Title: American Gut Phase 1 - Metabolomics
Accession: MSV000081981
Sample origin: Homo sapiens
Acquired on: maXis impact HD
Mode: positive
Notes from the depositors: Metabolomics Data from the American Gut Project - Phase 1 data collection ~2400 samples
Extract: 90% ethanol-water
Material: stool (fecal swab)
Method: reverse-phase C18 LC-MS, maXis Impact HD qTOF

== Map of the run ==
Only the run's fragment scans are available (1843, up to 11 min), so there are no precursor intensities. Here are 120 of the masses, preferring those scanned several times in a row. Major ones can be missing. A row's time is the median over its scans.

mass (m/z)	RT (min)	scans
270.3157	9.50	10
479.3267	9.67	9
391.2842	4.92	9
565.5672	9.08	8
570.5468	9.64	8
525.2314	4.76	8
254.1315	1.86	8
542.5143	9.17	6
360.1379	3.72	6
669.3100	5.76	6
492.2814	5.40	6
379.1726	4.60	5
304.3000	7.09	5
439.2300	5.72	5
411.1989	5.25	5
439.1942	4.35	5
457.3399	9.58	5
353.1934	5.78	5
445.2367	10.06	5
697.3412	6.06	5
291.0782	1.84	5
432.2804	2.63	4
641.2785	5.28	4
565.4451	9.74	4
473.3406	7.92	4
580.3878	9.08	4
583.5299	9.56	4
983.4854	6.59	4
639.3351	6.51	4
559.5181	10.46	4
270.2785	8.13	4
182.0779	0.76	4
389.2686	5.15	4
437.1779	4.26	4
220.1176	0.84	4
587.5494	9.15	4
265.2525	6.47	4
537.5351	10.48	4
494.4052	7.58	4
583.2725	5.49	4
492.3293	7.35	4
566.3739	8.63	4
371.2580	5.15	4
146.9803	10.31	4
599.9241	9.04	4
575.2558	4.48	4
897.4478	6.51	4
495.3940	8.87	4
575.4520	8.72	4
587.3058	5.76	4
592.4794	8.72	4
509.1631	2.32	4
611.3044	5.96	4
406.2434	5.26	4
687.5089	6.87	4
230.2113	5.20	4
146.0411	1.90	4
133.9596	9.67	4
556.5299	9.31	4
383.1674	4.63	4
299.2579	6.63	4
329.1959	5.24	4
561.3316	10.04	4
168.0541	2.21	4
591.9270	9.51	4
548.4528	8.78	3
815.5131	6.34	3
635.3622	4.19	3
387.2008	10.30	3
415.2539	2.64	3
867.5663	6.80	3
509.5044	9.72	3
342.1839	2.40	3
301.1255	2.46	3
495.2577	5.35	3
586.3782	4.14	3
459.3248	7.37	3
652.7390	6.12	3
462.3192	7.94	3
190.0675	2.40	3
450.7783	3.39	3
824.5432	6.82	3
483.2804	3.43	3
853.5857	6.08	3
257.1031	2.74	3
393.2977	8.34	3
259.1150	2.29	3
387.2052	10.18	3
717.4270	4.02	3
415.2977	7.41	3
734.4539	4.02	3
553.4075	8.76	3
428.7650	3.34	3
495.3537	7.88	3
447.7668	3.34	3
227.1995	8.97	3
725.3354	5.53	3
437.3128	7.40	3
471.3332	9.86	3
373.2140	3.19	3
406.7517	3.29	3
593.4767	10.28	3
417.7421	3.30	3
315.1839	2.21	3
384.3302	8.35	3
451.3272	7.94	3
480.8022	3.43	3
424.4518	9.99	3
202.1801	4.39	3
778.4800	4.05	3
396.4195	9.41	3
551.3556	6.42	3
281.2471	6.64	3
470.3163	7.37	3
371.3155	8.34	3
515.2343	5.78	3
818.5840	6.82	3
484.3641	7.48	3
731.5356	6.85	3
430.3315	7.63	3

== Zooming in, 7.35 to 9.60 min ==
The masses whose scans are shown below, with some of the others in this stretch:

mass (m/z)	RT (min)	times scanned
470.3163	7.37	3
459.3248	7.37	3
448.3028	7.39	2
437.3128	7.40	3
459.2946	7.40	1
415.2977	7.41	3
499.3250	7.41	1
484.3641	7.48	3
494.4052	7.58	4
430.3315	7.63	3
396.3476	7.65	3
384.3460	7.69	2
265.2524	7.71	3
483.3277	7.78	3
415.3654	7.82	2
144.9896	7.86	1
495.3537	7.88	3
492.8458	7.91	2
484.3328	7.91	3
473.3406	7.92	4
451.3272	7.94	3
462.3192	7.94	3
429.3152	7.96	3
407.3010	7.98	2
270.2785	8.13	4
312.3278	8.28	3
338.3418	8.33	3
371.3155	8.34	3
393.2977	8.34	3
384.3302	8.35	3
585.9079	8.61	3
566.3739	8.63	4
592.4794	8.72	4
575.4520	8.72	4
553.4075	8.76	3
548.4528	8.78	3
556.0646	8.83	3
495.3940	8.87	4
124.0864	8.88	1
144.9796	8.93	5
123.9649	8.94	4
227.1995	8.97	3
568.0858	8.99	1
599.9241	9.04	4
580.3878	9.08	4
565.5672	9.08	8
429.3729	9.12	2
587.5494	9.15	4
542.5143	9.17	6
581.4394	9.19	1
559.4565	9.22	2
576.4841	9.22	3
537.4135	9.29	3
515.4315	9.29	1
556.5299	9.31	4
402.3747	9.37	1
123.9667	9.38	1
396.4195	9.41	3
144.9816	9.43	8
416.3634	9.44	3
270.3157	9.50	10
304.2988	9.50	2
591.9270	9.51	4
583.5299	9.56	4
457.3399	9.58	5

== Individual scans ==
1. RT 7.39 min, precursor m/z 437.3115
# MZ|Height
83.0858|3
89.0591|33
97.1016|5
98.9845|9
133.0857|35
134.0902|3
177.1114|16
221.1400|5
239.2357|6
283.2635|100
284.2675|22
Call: Best ion formula, uncertain: C22H45O8+. A better scan would help confirm this.

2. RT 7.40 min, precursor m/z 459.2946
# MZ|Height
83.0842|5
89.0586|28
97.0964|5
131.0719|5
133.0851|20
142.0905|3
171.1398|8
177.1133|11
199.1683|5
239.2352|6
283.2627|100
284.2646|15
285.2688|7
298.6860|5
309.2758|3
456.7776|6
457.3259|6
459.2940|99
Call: Best ion formula, uncertain: C24H43O8+. A better scan would help confirm this. Estimated probability 0.79.
Peaks: 89.0586 C4H9O2+ | 133.0851 C6H13O3+ | 199.1683 C12H23O2+ | 239.2352 C16H31O+ | 283.2627 C18H35O2+ | 459.2940 precursor

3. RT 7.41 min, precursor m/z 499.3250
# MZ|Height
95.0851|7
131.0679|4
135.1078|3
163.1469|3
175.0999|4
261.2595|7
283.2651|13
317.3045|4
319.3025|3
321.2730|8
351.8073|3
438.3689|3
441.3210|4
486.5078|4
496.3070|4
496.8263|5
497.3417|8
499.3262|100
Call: Small ions: 95.0851 C7H11+. Formula: undetermined. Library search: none.

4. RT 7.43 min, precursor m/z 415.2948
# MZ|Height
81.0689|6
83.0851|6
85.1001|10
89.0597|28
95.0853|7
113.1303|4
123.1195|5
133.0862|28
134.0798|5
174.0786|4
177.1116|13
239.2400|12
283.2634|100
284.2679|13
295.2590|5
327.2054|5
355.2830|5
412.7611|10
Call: Small ions: 95.0853 C7H11+, 89.0597 C4H9O2+, 83.0851 C6H11+. Formula: undetermined. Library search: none.

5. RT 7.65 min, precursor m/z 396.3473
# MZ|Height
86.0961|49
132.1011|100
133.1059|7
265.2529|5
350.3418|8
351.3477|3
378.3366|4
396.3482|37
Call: C24H45NO3, seen as [M+H]+: FA 18:1 amide of leucine. The chain is known only by its carbons and double bonds.
Peaks: 86.0961 C5H12N+ | 132.1011 C6H14NO2+ | 350.3418 C23H44NO+ loss of CH2O2 | 396.3482 precursor

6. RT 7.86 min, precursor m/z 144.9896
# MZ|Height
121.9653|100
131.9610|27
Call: Reads as inorganic or metal-containing ion. Estimated probability 0.80.

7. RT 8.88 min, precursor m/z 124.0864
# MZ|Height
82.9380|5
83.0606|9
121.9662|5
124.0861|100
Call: Best ion formula, uncertain: C6H10N3+. A better scan would help confirm this.

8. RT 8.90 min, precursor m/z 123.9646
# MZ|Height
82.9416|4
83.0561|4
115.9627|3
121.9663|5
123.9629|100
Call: Reads as inorganic or metal-containing ion. Estimated probability 0.80.

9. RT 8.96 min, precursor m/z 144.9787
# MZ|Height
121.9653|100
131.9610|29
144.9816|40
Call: Reads as inorganic or metal-containing ion. A better scan would help confirm this. Estimated probability 0.61.

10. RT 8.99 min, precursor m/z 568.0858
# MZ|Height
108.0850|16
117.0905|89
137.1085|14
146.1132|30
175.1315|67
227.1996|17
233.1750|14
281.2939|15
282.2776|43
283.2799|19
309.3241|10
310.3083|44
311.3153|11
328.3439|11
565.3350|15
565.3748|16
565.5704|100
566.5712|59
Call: Small ions: 117.0905 C6H13O2+. Formula: undetermined. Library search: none.

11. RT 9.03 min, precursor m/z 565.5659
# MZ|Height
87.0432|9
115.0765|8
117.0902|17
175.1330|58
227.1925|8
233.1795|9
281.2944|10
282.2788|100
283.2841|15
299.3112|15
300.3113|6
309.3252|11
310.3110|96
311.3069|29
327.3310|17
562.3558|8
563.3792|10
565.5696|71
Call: Small ions: 87.0432 C4H7O2+. Formula: undetermined. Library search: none.

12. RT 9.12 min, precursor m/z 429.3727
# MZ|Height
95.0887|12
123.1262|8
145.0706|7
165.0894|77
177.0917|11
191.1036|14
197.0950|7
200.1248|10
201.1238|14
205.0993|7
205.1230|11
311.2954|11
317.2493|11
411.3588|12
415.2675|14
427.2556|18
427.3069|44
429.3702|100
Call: Best ion formula, uncertain: C29H49O2+.

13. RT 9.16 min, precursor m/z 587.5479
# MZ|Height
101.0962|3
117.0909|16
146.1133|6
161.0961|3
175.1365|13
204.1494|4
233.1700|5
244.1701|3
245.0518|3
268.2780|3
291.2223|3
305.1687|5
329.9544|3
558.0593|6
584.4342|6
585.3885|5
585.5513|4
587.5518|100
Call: Small ions: 117.0909 C6H13O2+, 101.0962 C6H13O+. Formula: undetermined. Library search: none.

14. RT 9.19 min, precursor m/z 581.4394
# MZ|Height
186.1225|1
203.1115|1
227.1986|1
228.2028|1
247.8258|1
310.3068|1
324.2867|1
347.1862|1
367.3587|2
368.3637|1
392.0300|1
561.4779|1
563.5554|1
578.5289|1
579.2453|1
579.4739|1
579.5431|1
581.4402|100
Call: Best ion formula, uncertain: C32H62NaO7+. Another ion of the same compound would help confirm this.

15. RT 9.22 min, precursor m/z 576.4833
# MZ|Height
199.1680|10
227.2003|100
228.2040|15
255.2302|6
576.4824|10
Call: Tentatively CCCCCCCCCCCC(=O)OCCOCCOCCOCCOC(=O)CCCCCCCCCCC or a related isomer (C32H62O7, [M+NH4]+). Estimated probability 0.66.
Peaks: 199.1680 C12H23O2+ | 227.2003 C14H27O2+ | 255.2302 C16H31O2+ | 576.4824 precursor

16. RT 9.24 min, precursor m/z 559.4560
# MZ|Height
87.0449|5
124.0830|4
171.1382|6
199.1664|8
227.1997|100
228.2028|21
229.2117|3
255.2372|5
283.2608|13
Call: Elutes with scan 15, and the two masses fit one molecule, C32H62O7, as [M+NH4]+ there and [M+H]+ here. That would make the ion C32H63O7+.
Peaks: 171.1382 C10H19O2+ | 227.1997 C14H27O2+

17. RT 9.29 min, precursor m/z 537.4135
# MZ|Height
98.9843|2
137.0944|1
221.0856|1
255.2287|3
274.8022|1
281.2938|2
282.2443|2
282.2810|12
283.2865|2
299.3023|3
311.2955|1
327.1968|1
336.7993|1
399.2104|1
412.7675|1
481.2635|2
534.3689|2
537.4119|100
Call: Best ion formula, uncertain: C30H58NaO6+. Another ion of the same compound would help confirm this.

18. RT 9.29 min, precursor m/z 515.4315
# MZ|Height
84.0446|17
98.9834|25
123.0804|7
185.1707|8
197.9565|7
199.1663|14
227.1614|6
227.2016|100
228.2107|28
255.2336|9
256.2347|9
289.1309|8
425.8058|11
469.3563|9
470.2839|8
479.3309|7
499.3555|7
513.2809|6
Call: Best ion formula, uncertain: C30H59O6+. A better scan would help confirm this.

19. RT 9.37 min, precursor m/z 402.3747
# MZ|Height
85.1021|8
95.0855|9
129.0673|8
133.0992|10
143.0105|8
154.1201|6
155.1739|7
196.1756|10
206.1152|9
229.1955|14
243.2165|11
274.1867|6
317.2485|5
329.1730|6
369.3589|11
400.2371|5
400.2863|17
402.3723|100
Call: Best ion formula, uncertain: C27H48NO+. A better scan would help confirm this.

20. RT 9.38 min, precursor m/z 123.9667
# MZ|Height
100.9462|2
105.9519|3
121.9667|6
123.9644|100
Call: Reads as inorganic or metal-containing ion. Estimated probability 0.80.

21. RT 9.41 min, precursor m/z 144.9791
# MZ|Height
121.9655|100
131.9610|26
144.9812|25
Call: Reads as inorganic or metal-containing ion. A better scan would help confirm this. Estimated probability 0.75.

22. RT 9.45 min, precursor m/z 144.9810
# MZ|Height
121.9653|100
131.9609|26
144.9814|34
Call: Reads as inorganic or metal-containing ion. Estimated probability 0.80.

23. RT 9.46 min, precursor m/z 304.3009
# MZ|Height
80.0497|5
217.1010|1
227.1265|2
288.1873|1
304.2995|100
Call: Tentatively Cetylpyridinium, CCCCCCCCCCCCCCCC[n+]1ccccc1 or a related isomer (C21H38N, [M]+). Estimated probability 0.52.
Ranked candidates for C21H38N [M]+: Cetylpyridinium, CCCCCCCCCCCCCCCC[n+]1ccccc1, p=0.47 | none of these, p=0.53
Peaks: 80.0497 C5H6N+ | 304.2995 precursor

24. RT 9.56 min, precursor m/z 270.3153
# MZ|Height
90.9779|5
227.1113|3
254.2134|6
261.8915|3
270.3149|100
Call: Best ion formula, uncertain: C18H40N+.

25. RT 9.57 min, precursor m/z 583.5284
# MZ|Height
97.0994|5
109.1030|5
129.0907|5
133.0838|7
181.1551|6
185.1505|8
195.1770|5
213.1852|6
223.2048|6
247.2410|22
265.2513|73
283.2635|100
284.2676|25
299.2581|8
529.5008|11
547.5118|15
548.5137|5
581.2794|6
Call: Likely formula C36H70O5 ([M+H]+, ion C36H71O5+).

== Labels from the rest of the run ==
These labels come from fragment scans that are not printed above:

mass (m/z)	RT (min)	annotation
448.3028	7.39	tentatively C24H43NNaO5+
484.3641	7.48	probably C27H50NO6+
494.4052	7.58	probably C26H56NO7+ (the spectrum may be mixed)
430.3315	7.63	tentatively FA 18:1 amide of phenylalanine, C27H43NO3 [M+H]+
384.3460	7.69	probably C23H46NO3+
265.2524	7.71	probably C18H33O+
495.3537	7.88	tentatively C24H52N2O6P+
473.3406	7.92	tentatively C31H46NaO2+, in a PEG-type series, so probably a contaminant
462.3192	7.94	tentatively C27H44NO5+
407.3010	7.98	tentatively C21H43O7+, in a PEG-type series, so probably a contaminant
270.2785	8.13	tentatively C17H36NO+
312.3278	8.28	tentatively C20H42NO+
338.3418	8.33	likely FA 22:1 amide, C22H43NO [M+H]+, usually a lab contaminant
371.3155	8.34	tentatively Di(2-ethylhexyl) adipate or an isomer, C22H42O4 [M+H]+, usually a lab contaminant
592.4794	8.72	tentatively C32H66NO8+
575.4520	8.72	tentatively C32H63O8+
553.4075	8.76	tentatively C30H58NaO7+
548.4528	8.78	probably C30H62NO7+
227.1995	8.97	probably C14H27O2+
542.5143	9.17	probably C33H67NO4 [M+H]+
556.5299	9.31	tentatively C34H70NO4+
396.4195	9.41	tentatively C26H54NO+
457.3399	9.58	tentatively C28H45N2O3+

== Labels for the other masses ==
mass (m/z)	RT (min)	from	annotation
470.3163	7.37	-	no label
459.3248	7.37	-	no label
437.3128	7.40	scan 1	tentatively C22H45O8+
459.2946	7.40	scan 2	tentatively C24H43O8+
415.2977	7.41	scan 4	no label
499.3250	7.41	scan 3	no label
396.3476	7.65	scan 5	putatively FA 18:1 amide of leucine, C24H45NO3 [M+H]+
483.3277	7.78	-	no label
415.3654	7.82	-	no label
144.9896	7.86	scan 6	probably an inorganic or metal-containing ion
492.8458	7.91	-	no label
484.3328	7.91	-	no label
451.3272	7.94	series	probably a PEG-type polymer or detergent, one of a series with steps of C2H4O
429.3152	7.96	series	probably a PEG-type polymer or detergent, one of a series with steps of C2H4O
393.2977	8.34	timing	probably [M+Na]+ of the molecule that gives 371.3155 (tentatively Di(2-ethylhexyl) adipate or an isomer), usually a lab contaminant
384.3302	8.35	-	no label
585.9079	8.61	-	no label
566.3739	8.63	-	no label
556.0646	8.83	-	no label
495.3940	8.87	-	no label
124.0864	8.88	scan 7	tentatively C6H10N3+
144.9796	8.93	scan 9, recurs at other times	probably an inorganic or metal-containing ion (perhaps background, or a peak's tail)
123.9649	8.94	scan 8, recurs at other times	probably an inorganic or metal-containing ion (perhaps background, or a peak's tail)
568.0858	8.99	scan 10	no label
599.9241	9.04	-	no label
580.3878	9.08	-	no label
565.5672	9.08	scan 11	no label
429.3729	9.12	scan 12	tentatively C29H49O2+
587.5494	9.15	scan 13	no label
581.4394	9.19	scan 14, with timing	probably [M+Na]+ of the molecule that gives 576.4841 (C32H62O7), usually a lab contaminant
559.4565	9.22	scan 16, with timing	probably [M+H]+ of the molecule that gives 576.4841 (C32H62O7), usually a lab contaminant
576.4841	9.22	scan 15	tentatively CCCCCCCCCCCC(=O)OCCOCCOCCOCCOC(=O)CCCCCCCCCCC or an isomer, C32H62O7 [M+NH4]+, usually a lab contaminant
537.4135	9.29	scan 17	tentatively C30H58NaO6+
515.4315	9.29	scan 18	tentatively C30H59O6+
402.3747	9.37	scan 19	tentatively C27H48NO+
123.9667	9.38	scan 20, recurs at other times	probably an inorganic or metal-containing ion (perhaps background, or a peak's tail)
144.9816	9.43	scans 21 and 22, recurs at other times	probably an inorganic or metal-containing ion (perhaps background, or a peak's tail)
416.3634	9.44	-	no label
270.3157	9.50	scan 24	tentatively C18H40N+
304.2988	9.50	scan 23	tentatively Cetylpyridinium or an isomer, C21H38N [M]+, usually a lab contaminant
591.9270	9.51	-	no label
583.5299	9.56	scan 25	probably C36H70O5 [M+H]+

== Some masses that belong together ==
- At 8.34 min, 2 masses probably come from one molecule, tentatively Di(2-ethylhexyl) adipate or an isomer (C22H42O4), usually a lab contaminant: 371.3155 [M+H]+ and 393.2977 [M+Na]+.
- At 9.22 min, 3 masses probably come from one molecule, tentatively CCCCCCCCCCCC(=O)OCCOCCOCCOCCOC(=O)CCCCCCCCCCC or an isomer (C32H62O7), usually a lab contaminant: 576.4841 [M+NH4]+, 559.4565 [M+H]+ and 581.4394 [M+Na]+.